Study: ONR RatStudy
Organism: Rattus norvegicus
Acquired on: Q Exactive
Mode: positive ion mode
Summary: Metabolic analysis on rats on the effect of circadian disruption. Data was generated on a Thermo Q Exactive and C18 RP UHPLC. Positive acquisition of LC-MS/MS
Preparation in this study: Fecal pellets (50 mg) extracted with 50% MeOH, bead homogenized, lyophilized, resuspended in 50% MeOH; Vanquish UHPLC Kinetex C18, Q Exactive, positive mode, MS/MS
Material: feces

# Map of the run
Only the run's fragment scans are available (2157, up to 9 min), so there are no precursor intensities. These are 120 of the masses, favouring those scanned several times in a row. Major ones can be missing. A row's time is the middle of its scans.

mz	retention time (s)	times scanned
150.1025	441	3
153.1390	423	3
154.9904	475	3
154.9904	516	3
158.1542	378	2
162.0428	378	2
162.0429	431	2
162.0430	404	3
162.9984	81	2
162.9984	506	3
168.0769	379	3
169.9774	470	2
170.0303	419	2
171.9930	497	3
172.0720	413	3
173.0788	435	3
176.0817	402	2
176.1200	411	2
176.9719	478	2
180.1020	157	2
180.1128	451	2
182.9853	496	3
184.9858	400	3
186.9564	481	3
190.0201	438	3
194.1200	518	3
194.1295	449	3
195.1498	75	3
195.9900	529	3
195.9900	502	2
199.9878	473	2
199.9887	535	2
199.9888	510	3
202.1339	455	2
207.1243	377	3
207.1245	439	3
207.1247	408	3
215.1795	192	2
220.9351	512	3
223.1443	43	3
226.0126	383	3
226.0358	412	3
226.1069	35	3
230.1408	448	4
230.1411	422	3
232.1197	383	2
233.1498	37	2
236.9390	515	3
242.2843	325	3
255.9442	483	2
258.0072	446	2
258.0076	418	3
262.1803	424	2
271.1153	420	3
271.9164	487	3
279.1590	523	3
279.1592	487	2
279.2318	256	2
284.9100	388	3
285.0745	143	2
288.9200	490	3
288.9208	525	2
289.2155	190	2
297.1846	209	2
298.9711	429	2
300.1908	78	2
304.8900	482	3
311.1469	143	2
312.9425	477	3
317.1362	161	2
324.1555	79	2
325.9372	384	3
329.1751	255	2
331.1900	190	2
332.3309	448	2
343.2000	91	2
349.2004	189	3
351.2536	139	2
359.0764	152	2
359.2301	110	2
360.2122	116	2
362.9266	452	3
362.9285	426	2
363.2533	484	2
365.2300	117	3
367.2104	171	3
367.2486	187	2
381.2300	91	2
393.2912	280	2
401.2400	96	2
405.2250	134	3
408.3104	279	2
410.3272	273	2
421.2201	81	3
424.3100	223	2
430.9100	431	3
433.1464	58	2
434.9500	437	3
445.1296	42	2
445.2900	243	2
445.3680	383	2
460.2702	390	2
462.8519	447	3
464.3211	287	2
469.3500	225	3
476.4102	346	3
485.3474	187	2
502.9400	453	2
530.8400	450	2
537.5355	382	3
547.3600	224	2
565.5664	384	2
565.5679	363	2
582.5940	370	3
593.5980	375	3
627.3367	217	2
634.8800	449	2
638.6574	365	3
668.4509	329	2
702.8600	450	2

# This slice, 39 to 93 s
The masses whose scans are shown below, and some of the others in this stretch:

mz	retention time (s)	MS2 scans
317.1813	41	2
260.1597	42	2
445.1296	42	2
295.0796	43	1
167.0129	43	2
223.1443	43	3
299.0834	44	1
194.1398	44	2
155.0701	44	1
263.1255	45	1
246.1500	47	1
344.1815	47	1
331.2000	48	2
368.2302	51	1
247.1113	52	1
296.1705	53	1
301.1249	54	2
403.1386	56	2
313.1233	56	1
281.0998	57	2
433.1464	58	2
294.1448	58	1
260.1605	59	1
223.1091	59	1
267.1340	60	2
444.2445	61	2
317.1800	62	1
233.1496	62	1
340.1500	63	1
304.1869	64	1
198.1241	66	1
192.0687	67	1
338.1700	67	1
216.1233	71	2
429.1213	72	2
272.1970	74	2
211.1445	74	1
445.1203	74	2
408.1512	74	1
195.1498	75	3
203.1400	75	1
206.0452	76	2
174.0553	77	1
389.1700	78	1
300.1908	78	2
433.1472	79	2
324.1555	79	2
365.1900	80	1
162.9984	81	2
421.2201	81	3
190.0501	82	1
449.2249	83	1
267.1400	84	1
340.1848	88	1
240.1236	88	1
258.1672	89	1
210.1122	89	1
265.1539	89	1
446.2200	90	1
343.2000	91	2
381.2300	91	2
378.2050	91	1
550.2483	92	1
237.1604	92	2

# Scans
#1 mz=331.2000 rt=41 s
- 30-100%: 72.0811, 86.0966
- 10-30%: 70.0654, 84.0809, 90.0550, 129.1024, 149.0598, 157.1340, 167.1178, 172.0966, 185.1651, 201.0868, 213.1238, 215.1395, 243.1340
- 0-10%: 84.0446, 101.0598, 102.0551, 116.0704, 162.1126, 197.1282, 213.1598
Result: C14H27N4O5+; most likely C14H26N4O5 as [M+H]+. No structure assigned. (p = 0.96).
Peak assignments: 243.1340 C11H19N2O4+ (C3H8N2O lost) | 215.1395 C10H19N2O3+ | 213.1598 C11H21N2O2+ | 213.1238 C10H17N2O3+ | 201.0868 C8H13N2O4+ | 197.1282 C10H17N2O2+ | 185.1651 C10H21N2O+ | 172.0966 C8H14NO3+ | 167.1178 C9H15N2O+ | 162.1126 C7H16NO3+ | 157.1340 C8H17N2O+ | 149.0598 C9H9O2+ | 129.1024 C6H13N2O+ | 116.0704 C5H10NO2+ | 90.0550 C3H8NO2+ | 86.0966 C5H12N+ | 84.0809 C5H10N+ | 72.0811 C4H10N+ | 70.0654 C4H8N+

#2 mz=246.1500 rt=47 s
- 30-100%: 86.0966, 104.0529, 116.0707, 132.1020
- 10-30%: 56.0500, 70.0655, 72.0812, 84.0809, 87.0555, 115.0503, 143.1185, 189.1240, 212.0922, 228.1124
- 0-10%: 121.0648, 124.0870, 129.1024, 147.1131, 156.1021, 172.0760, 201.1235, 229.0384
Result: Tentative composition C15H20NO2+. (p = 0.70).
Peak assignments: 172.0760 C11H10NO+ (C4H10O lost) | 156.1021 C8H14NO2+ (C7H6 lost) | 132.1020 C6H14NO2+ | 121.0648 C8H9O+ | 116.0707 C5H10NO2+ | 86.0966 C5H12N+ | 84.0809 C5H10N+ | 72.0812 C4H10N+ | 70.0655 C4H8N+ | 56.0500 C3H6N+

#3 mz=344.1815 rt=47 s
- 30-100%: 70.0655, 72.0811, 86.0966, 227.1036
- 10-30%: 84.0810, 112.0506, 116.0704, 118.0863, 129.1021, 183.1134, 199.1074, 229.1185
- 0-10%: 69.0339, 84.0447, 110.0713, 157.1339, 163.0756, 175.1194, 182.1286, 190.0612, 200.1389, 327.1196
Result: C15H26N3O6+; most likely C15H25N3O6 as [M+H]+. No structure assigned. (p = 0.93).
Peak assignments: 229.1185 C10H17N2O4+ | 227.1036 C10H15N2O4+ | 199.1074 C9H15N2O3+ | 183.1134 C9H15N2O2+ | 182.1286 C9H16N3O+ | 157.1339 C8H17N2O+ | 129.1021 C6H13N2O+ | 118.0863 C5H12NO2+ | 116.0704 C5H10NO2+ | 112.0506 C4H6N3O+ | 110.0713 C5H8N3+ | 86.0966 C5H12N+ | 84.0810 C5H10N+ | 72.0811 C4H10N+ | 70.0655 C4H8N+

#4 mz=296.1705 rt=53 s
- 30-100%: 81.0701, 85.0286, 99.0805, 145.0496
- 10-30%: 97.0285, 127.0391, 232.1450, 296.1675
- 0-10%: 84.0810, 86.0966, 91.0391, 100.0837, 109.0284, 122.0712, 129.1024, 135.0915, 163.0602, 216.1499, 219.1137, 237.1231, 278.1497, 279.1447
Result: C12H26NO7+; most likely C12H22O7 as [M+NH4]+. No structure assigned. (p = 0.97). Likely class: Organooxygen compounds.
Peak assignments: 296.1675 C12H26NO7+ (precursor) | 279.1447 C12H23O7+ (NH3 lost) | 163.0602 C6H11O5+ | 145.0496 C6H9O4+ | 127.0391 C6H7O3+ | 109.0284 C6H5O2+ | 99.0805 C6H11O+ | 97.0285 C5H5O2+ | 91.0391 C3H7O3+ | 85.0286 C4H5O2+ | 81.0701 C6H9+
Possible structures for C12H22O7 [M+NH4]+ (probability): OCC1OC(OC2CCC(O)CC2)C(O)C(O)C1O: 6% | OCC1OC(OC2CCCCC2O)C(O)C(O)C1O (in silico): 4% | none of these: 90%

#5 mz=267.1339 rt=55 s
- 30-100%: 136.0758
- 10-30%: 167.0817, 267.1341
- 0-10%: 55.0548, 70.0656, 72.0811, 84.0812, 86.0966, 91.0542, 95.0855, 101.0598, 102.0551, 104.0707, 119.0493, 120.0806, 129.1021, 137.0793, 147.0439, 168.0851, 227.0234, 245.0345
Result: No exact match. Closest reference: H-Tyr-Ile-OH, CCC(C)C(NC(=O)C(N)Cc1ccc(O)cc1)C(=O)O ([M+H]+ 295.1652), shifted by -28.0313 (-C2H4). 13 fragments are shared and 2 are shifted. So [M+H]+ of C13H18N2O4. The link is tentative.
Peak assignments: 267.1341 C13H19N2O4+ (precursor) | 167.0817 C8H11N2O2+ | 147.0439 C9H7O2+ | 136.0758 C8H10NO+ | 129.1021 C6H13N2O+ | 120.0806 C8H10N+ | 119.0493 C8H7O+ | 101.0598 C5H9O2+ | 91.0542 C7H7+ | 86.0966 C5H12N+ | 84.0812 C5H10N+ | 72.0811 C4H10N+ | 70.0656 C4H8N+

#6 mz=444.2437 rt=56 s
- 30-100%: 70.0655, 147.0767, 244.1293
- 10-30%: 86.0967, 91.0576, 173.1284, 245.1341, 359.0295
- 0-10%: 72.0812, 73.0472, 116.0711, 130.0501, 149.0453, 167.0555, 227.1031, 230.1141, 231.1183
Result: C19H34N5O7+; most likely C19H33N5O7 as [M+H]+. No structure assigned. (p = 0.99).
Peak assignments: 244.1293 C10H18N3O4+ | 227.1031 C10H15N2O4+ | 173.1284 C8H17N2O2+ | 147.0767 C5H11N2O3+ | 130.0501 C5H8NO3+ | 86.0967 C5H12N+ | 70.0655 C4H8N+
Possible structures for C19H33N5O7 [M+H]+ (probability): CCC(C)C(NC(=O)C(N)CO)C(=O)N1CCCC1C(=O)NC(CCC(N)=O)C(=O)O (in silico): 7% | CC(C)CC(NC(=O)C(N)CO)C(=O)N1CCCC1C(=O)NC(CCC(N)=O)C(=O)O (in silico): 5% | none of these: 88%

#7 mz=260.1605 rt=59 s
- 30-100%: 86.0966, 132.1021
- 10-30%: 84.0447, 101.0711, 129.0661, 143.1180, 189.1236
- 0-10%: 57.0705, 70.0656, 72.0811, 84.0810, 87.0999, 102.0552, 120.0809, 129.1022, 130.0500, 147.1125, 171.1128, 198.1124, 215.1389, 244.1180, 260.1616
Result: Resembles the [M+H]+ spectrum of Gly-Ile (CCC(C)C(NC(=O)CN)C(=O)O, m/z 189.1234); the precursor differs by +C3H5NO. 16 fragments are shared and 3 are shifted. Formula C11H21N3O4, [M+H]+. The formula is firmer than the structure.
Peak assignments: 260.1616 C11H22N3O4+ (precursor) | 215.1389 C10H19N2O3+ (CH3NO lost) | 189.1236 C8H17N2O3+ (C3H5NO lost) | 171.1128 C8H15N2O2+ (C3H7NO2 lost) | 147.1125 C6H15N2O2+ | 143.1180 C7H15N2O+ | 132.1021 C6H14NO2+ | 130.0500 C5H8NO3+ | 129.1022 C6H13N2O+ | 120.0809 C8H10N+ | 102.0552 C4H8NO2+ | 86.0966 C5H12N+ | 84.0810 C5H10N+ | 84.0447 C4H6NO+ | 72.0811 C4H10N+ | 70.0656 C4H8N+

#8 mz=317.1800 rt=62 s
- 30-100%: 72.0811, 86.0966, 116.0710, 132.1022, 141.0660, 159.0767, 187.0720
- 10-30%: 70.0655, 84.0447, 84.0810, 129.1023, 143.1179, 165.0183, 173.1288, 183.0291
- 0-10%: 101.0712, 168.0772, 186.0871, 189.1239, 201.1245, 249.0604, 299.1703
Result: C13H25N4O5+; most likely C13H24N4O5 as [M+H]+. No structure assigned. (p = 0.96).
Peak assignments: 299.1703 C13H23N4O4+ (H2O lost) | 201.1245 C9H17N2O3+ | 189.1239 C8H17N2O3+ | 187.0720 C7H11N2O4+ | 186.0871 C7H12N3O3+ | 173.1288 C8H17N2O2+ | 168.0772 C7H10N3O2+ | 165.0183 C8H5O4+ | 159.0767 C6H11N2O3+ | 143.1179 C7H15N2O+ | 141.0660 C6H9N2O2+ | 132.1022 C6H14NO2+ | 129.1023 C6H13N2O+ | 116.0710 C5H10NO2+ | 101.0712 C4H9N2O+ | 86.0966 C5H12N+ | 84.0810 C5H10N+ | 84.0447 C4H6NO+ | 72.0811 C4H10N+ | 70.0655 C4H8N+
Possible structures for C13H24N4O5 [M+H]+ (probability): Gln-Gly-Leu, CC(C)CC(NC(=O)CNC(=O)C(N)CCC(N)=O)C(=O)O: 5% | Gln-Gly-Ile, CCC(C)C(NC(=O)CNC(=O)C(N)CCC(N)=O)C(=O)O: 5% | none of these: 90%

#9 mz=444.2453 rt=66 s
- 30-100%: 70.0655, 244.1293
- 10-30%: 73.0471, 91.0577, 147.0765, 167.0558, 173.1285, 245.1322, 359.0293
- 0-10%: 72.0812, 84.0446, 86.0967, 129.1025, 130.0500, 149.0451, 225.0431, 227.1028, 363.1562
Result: C19H34N5O7+; most likely C19H33N5O7 as [M+H]+. No structure assigned. (p = 0.99).
Peak assignments: 244.1293 C10H18N3O4+ | 227.1028 C10H15N2O4+ | 173.1285 C8H17N2O2+ | 147.0765 C5H11N2O3+ | 86.0967 C5H12N+ | 70.0655 C4H8N+
Possible structures for C19H33N5O7 [M+H]+ (probability): CCC(C)C(NC(=O)C(N)CO)C(=O)N1CCCC1C(=O)NC(CCC(N)=O)C(=O)O (in silico): 7% | CC(C)CC(NC(=O)C(N)CO)C(=O)N1CCCC1C(=O)NC(CCC(N)=O)C(=O)O (in silico): 5% | none of these: 88%

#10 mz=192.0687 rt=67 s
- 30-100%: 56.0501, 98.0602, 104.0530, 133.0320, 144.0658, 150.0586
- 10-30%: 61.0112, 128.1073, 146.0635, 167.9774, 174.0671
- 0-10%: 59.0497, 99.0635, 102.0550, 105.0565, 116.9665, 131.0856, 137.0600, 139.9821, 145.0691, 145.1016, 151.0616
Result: N-acetyl-dl-methionine, C7H13NO3S, [M+H]+, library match (level 2). SMILES CSCCC(NC(C)=O)C(=O)O Could also be CCCC(=O)NC(CS)C(=O)O. Belongs to Organic acids and derivatives / Carboxylic acids and derivatives.
Peak assignments: 150.0586 C5H12NO2S+ (C2H2O lost) | 146.0635 C6H12NOS+ (CH2O2 lost) | 144.0658 C6H10NO3+ (CH4S lost) | 133.0320 C5H9O2S+ (C2H5NO lost) | 104.0530 C4H10NS+ (C3H4O3 lost) | 102.0550 C4H8NO2+ (C3H6OS lost) | 98.0602 C5H8NO+ (C2H6O2S lost) | 61.0112 C2H5S+ | 56.0501 C3H6N+

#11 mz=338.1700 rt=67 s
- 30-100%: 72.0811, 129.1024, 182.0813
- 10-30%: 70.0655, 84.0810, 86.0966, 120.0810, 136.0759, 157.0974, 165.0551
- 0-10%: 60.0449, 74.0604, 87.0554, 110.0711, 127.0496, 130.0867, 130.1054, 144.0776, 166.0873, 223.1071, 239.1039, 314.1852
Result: C16H24N3O5+; most likely C16H23N3O5 as [M+H]+. No structure assigned. (p = 0.98).
Peak assignments: 239.1039 C11H15N2O4+ (C5H9NO lost) | 223.1071 C11H15N2O3+ | 182.0813 C9H12NO3+ | 166.0873 C9H12NO2+ | 165.0551 C9H9O3+ | 157.0974 C7H13N2O2+ | 136.0759 C8H10NO+ | 129.1024 C6H13N2O+ | 120.0810 C8H10N+ | 87.0554 C3H7N2O+ | 86.0966 C5H12N+ | 84.0810 C5H10N+ | 72.0811 C4H10N+ | 70.0655 C4H8N+
Possible structures for C16H23N3O5 [M+H]+ (probability): Gly-Val-Tyr, CC(C)C(NC(=O)CN)C(=O)NC(Cc1ccc(O)cc1)C(=O)O: 19% | Val-Gly-Tyr, CC(C)C(N)C(=O)NCC(=O)NC(Cc1ccc(O)cc1)C(=O)O: 4% | none of these: 77%

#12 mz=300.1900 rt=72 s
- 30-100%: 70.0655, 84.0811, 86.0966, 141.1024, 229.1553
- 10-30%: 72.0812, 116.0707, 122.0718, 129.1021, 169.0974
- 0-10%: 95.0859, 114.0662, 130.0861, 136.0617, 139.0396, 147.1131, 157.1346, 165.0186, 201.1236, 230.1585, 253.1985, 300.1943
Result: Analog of diprotin A (CCC(C)C(N)C(=O)N1CCCC1C(=O)NC(C(=O)O)C(C)CC); mass difference -42.0470, -C3H6. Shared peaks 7, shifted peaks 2. Formula C14H25N3O4, [M+H]+. Treat the relationship as a lead only.
Peak assignments: 300.1943 C14H26N3O4+ (precursor) | 229.1553 C11H21N2O3+ (C3H5NO lost) | 169.0974 C8H13N2O2+ | 141.1024 C7H13N2O+ | 129.1021 C6H13N2O+ | 116.0707 C5H10NO2+ | 86.0966 C5H12N+ | 84.0811 C5H10N+ | 72.0812 C4H10N+ | 70.0655 C4H8N+

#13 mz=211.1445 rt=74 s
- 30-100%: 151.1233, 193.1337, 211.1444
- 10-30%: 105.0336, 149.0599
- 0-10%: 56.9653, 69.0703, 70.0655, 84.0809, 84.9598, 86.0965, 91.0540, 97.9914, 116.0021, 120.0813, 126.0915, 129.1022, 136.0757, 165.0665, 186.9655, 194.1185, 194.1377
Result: Tentative composition C11H19N2O2+. (p = 0.54).
Peak assignments: 211.1444 C11H19N2O2+ (precursor) | 194.1185 C11H16NO2+ (NH3 lost) | 193.1337 C11H17N2O+ (H2O lost) | 151.1233 C9H15N2+ (C2H4O2 lost) | 136.0757 C8H10NO+ (C3H9NO lost) | 129.1022 C6H13N2O+ (C5H6O lost) | 126.0915 C7H12NO+ (C4H7NO lost) | 120.0813 C8H10N+ (C3H9NO2 lost) | 105.0336 C7H5O+ | 91.0540 C7H7+ | 86.0965 C5H12N+ | 84.0809 C5H10N+ | 70.0655 C4H8N+ | 69.0703 C5H9+

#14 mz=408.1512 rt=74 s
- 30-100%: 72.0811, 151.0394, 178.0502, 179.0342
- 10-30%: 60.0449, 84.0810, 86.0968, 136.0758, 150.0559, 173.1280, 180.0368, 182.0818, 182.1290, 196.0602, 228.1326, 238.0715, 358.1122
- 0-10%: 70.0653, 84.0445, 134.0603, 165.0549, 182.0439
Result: C16H26NO11+; most likely C16H25NO11 as [M+H]+. No structure assigned. (p = 0.92). Likely class: Organooxygen compounds.
Peak assignments: 358.1122 C15H20NO9+ | 196.0602 C9H10NO4+ | 182.0818 C9H12NO3+ | 182.0439 C8H8NO4+ | 179.0342 C9H7O4+ | 178.0502 C9H8NO3+ | 165.0549 C9H9O3+ | 151.0394 C8H7O3+ | 150.0559 C8H8NO2+ | 136.0758 C8H10NO+ | 134.0603 C8H8NO+ | 86.0968 C5H12N+ | 84.0810 C5H10N+ | 84.0445 C4H6NO+ | 72.0811 C4H10N+ | 70.0653 C4H8N+ | 60.0449 C2H6NO+
Possible structures for C16H25NO11 [M+H]+ (probability): COC1(C(=O)O)CC(O)C(NC(C)=O)C(C(OC(C)=O)C(O)COC(C)=O)O1 (in silico): 6% | COC1(C(=O)O)CC(OC(C)=O)C(NC(C)=O)C(C(O)C(O)COC(C)=O)O1: 3% | COC(COC(C)=O)C(OC(C)=O)C1OC(O)(C(=O)O)CC(O)C1NC(C)=O (in silico): 3% | none of these: 88%

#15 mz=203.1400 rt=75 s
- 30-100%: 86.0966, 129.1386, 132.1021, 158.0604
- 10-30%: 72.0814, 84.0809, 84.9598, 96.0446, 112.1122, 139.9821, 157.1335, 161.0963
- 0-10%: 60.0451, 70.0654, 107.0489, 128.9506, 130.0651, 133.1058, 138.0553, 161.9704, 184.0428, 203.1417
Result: C9H19N2O3+; most likely C9H18N2O3 as [M+H]+. No structure assigned. (p = 0.98). Likely class: Carboxylic acids and derivatives.
Peak assignments: 203.1417 C9H19N2O3+ (precursor) | 157.1335 C8H17N2O+ (CH2O2 lost) | 132.1021 C6H14NO2+ (C3H5NO lost) | 129.1386 C7H17N2+ (C2H2O3 lost) | 112.1122 C7H14N+ (C2H5NO3 lost) | 107.0489 C7H7O+ | 96.0446 C5H6NO+ | 86.0966 C5H12N+ | 84.0809 C5H10N+ | 72.0814 C4H10N+ | 60.0451 C2H6NO+
Possible structures for C9H18N2O3 [M+H]+ (probability): Ala-Ile, CCC(C)C(NC(=O)C(C)N)C(=O)O: 13% | Ala-Leu, CC(C)CC(NC(=O)C(C)N)C(=O)O: 7% | none of these: 80%

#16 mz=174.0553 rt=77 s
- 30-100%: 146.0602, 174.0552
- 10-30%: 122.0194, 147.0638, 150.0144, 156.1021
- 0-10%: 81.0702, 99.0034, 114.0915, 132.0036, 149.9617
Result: C10H8NO2+; most likely C10H7NO2 as [M+H]+. No structure assigned. (p = 0.98).
Peak assignments: 174.0552 C10H8NO2+ (precursor) | 146.0602 C9H8NO+ (CO lost)
Possible structures for C10H7NO2 [M+H]+ (probability): 2-quinolinecarboxylic acid, O=C(O)c1ccc2ccccc2n1: 48% | none of these: 52%

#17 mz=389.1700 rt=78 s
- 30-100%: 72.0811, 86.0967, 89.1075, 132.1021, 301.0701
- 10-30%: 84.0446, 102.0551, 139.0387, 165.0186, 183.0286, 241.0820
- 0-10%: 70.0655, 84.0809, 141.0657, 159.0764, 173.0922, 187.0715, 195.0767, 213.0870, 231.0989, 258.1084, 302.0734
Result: C20H25N2O6+; most likely C20H24N2O6 as [M+H]+. No structure assigned. (p = 0.97).
Peak assignments: 301.0701 C16H13O6+ (C4H12N2 lost) | 241.0820 C10H13N2O5+ | 187.0715 C7H11N2O4+ | 183.0286 C8H7O5+ | 173.0922 C7H13N2O3+ | 165.0186 C8H5O4+ | 159.0764 C6H11N2O3+ | 141.0657 C6H9N2O2+ | 139.0387 C7H7O3+ | 132.1021 C6H14NO2+ | 102.0551 C4H8NO2+ | 89.1075 C4H13N2+ | 86.0967 C5H12N+ | 84.0446 C4H6NO+ | 72.0811 C4H10N+

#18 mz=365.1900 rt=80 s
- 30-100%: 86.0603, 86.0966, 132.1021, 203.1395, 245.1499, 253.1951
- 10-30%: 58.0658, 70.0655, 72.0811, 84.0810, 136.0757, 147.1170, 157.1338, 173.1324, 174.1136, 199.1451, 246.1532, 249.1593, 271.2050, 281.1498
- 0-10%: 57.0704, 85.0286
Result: C15H29N2O8+; most likely C15H28N2O8 as [M+H]+. No structure assigned. (p = 0.90). Likely class: Carboxylic acids and derivatives.
Peak assignments: 281.1498 C14H21N2O4+ | 249.1593 C14H21N2O2+ | 245.1499 C11H21N2O4+ | 203.1395 C9H19N2O3+ | 199.1451 C10H19N2O2+ | 174.1136 C8H16NO3+ | 173.1324 C13H17+ | 157.1338 C8H17N2O+ | 147.1170 C11H15+ | 136.0757 C8H10NO+ | 132.1021 C6H14NO2+ | 86.0966 C5H12N+ | 86.0603 C4H8NO+ | 85.0286 C4H5O2+ | 84.0810 C5H10N+ | 72.0811 C4H10N+ | 70.0655 C4H8N+ | 58.0658 C3H8N+ | 57.0704 C4H9+

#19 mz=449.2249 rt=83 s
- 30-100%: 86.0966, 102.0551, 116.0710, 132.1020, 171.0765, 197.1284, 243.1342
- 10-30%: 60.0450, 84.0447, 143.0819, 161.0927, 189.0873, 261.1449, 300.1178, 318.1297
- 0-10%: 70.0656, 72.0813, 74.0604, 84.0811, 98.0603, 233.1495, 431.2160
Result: C18H33N4O9+; most likely C18H32N4O9 as [M+H]+. No structure assigned. (p = 0.95).
Peak assignments: 431.2160 C18H31N4O8+ (H2O lost) | 318.1297 C12H20N3O7+ | 300.1178 C12H18N3O6+ | 261.1449 C11H21N2O5+ | 243.1342 C11H19N2O4+ | 233.1495 C10H21N2O4+ | 197.1284 C10H17N2O2+ | 189.0873 C7H13N2O4+ | 171.0765 C7H11N2O3+ | 161.0927 C6H13N2O3+ | 143.0819 C6H11N2O2+ | 132.1020 C6H14NO2+ | 116.0710 C5H10NO2+ | 102.0551 C4H8NO2+ | 98.0603 C5H8NO+ | 86.0966 C5H12N+ | 84.0811 C5H10N+ | 84.0447 C4H6NO+ | 74.0604 C3H8NO+ | 72.0813 C4H10N+ | 70.0656 C4H8N+ | 60.0450 C2H6NO+
Possible structures for C18H32N4O9 [M+H]+ (probability): CC(C)CC(NC(=O)C(CCC(=O)O)NC(=O)C(NC(=O)C(N)CO)C(C)O)C(=O)O (in silico): 12% | CCC(C)C(NC(=O)C(CCC(=O)O)NC(=O)C(NC(=O)C(N)CO)C(C)O)C(=O)O (in silico): 3% | none of these: 85%

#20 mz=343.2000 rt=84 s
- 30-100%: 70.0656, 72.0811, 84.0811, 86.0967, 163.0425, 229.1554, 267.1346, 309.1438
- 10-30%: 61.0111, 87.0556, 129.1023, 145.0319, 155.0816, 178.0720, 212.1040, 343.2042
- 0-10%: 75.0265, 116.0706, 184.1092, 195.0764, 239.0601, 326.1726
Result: C15H27N4O5+; most likely C15H26N4O5 as [M+H]+. No structure assigned. (p = 0.99).
Peak assignments: 326.1726 C15H24N3O5+ (NH3 lost) | 267.1346 C13H19N2O4+ (C2H8N2O lost) | 229.1554 C11H21N2O3+ | 212.1040 C9H14N3O3+ | 195.0764 C9H11N2O3+ | 178.0720 C6H12NO5+ | 155.0816 C7H11N2O2+ | 129.1023 C6H13N2O+ | 116.0706 C5H10NO2+ | 87.0556 C3H7N2O+ | 86.0967 C5H12N+ | 84.0811 C5H10N+ | 72.0811 C4H10N+ | 70.0656 C4H8N+

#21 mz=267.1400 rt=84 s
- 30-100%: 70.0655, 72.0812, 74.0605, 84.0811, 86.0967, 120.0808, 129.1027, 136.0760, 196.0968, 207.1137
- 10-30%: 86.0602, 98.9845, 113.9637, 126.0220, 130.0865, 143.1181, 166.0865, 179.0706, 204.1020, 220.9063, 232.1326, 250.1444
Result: No annotation.

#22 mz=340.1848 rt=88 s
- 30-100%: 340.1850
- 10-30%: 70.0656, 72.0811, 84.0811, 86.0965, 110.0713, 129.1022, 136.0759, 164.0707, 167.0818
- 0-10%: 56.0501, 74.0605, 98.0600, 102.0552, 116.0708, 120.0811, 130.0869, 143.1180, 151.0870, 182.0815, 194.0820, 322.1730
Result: C14H27N3NaO5+; most likely C14H27N3O5 as [M+Na]+. No structure assigned. Another ion of the same compound would help confirm this. (p = 0.88).
Peak assignments: 340.1850 C14H27N3NaO5+ (precursor) | 322.1730 C14H25N3NaO4+ (H2O lost) | 182.0815 C9H12NO3+ | 167.0818 C8H11N2O2+ | 164.0707 C9H10NO2+ | 151.0870 C8H11N2O+ | 143.1180 C7H15N2O+ | 136.0759 C8H10NO+ | 130.0869 C6H12NO2+ | 129.1022 C6H13N2O+ | 120.0811 C8H10N+ | 116.0708 C5H10NO2+ | 110.0713 C5H8N3+ | 102.0552 C4H8NO2+ | 98.0600 C5H8NO+ | 86.0965 C5H12N+ | 84.0811 C5H10N+ | 74.0605 C3H8NO+ | 72.0811 C4H10N+ | 70.0656 C4H8N+ | 56.0501 C3H6N+

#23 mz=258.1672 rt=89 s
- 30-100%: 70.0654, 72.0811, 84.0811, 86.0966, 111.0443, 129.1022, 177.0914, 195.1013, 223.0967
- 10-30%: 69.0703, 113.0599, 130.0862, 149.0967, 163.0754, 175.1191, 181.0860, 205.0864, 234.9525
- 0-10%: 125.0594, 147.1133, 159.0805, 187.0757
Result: Small ions: 86.0966 C5H12N+, 72.0811 C4H10N+. Possible markers: 86.0966 (leucine or isoleucine immonium).

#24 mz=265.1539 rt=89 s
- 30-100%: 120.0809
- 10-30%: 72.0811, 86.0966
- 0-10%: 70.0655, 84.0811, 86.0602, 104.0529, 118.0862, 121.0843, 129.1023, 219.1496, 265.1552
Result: Neutral formula C14H20N2O3 ([M+H]+); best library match Phenylalanylvaline, SMILES CC(C)C(NC(=O)C(N)Cc1ccccc1)C(=O)O. (Organic acids and derivatives / Carboxylic acids and derivatives).
Peak assignments: 265.1552 C14H21N2O3+ (precursor) | 219.1496 C13H19N2O+ (CH2O2 lost) | 129.1023 C6H13N2O+ | 120.0809 C8H10N+ phenylalanine immonium | 118.0862 C5H12NO2+ from *NC(C(=O)O)C(C)C | 86.0966 C5H12N+ | 84.0811 C5H10N+ | 72.0811 C4H10N+ valine immonium | 70.0655 C4H8N+

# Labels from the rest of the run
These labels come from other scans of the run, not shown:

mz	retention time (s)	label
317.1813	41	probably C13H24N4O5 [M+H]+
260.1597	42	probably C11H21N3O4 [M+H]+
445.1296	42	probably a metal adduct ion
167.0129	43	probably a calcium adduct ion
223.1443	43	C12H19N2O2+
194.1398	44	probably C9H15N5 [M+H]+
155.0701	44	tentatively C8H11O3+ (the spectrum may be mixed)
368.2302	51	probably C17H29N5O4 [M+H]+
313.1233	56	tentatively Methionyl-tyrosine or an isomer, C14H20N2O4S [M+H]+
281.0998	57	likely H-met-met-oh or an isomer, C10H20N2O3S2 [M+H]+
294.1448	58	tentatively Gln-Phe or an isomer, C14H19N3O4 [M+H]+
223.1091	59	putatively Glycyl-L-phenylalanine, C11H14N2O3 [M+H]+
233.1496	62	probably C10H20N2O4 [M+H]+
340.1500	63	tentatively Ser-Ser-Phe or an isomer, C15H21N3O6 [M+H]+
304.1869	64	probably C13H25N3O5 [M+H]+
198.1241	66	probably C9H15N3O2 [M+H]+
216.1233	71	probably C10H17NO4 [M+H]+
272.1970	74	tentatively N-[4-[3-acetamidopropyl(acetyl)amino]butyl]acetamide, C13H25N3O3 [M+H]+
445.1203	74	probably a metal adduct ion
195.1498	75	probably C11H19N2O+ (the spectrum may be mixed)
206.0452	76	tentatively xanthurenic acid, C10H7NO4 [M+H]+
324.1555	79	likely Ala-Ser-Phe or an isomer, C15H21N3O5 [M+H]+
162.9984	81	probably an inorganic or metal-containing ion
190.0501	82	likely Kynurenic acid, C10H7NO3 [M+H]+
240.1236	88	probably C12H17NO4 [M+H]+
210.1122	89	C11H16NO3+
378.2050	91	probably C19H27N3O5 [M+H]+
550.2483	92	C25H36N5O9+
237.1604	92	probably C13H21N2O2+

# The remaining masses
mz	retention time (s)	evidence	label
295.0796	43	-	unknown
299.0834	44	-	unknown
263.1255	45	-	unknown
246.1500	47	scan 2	tentatively C15H20NO2+
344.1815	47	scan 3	probably C15H25N3O6 [M+H]+
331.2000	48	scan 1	probably C14H26N4O5 [M+H]+
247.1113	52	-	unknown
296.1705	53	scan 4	probably C12H22O7 [M+NH4]+
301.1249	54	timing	probably [M+Na]+ of the molecule that gives 296.1705 (C12H22O7)
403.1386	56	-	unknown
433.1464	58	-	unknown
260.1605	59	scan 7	probably C11H21N3O4 [M+H]+
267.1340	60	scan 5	probably C13H18N2O4 [M+H]+
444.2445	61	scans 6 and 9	probably C19H33N5O7 [M+H]+
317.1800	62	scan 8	probably C13H24N4O5 [M+H]+
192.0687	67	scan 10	putatively N-acetyl-dl-methionine or an isomer, C7H13NO3S [M+H]+
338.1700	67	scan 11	probably C16H23N3O5 [M+H]+
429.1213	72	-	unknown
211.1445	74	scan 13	tentatively C11H19N2O2+
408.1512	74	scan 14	probably C16H25NO11 [M+H]+
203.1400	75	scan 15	probably C9H18N2O3 [M+H]+
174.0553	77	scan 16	probably C10H7NO2 [M+H]+
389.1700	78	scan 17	probably C20H24N2O6 [M+H]+
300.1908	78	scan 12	probably C14H25N3O4 [M+H]+
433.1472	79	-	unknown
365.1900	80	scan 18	probably C15H28N2O8 [M+H]+
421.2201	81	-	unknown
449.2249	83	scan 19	probably C18H32N4O9 [M+H]+
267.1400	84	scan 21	unknown
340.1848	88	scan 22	probably C14H27N3O5 [M+Na]+
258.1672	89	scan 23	unknown
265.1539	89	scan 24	putatively Phenylalanylvaline, C14H20N2O3 [M+H]+
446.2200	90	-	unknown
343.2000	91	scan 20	probably C15H26N4O5 [M+H]+
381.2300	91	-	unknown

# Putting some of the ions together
- At 53 s, 2 masses probably come from one molecule, C12H22O7: 296.1705 [M+NH4]+ and 301.1249 [M+Na]+.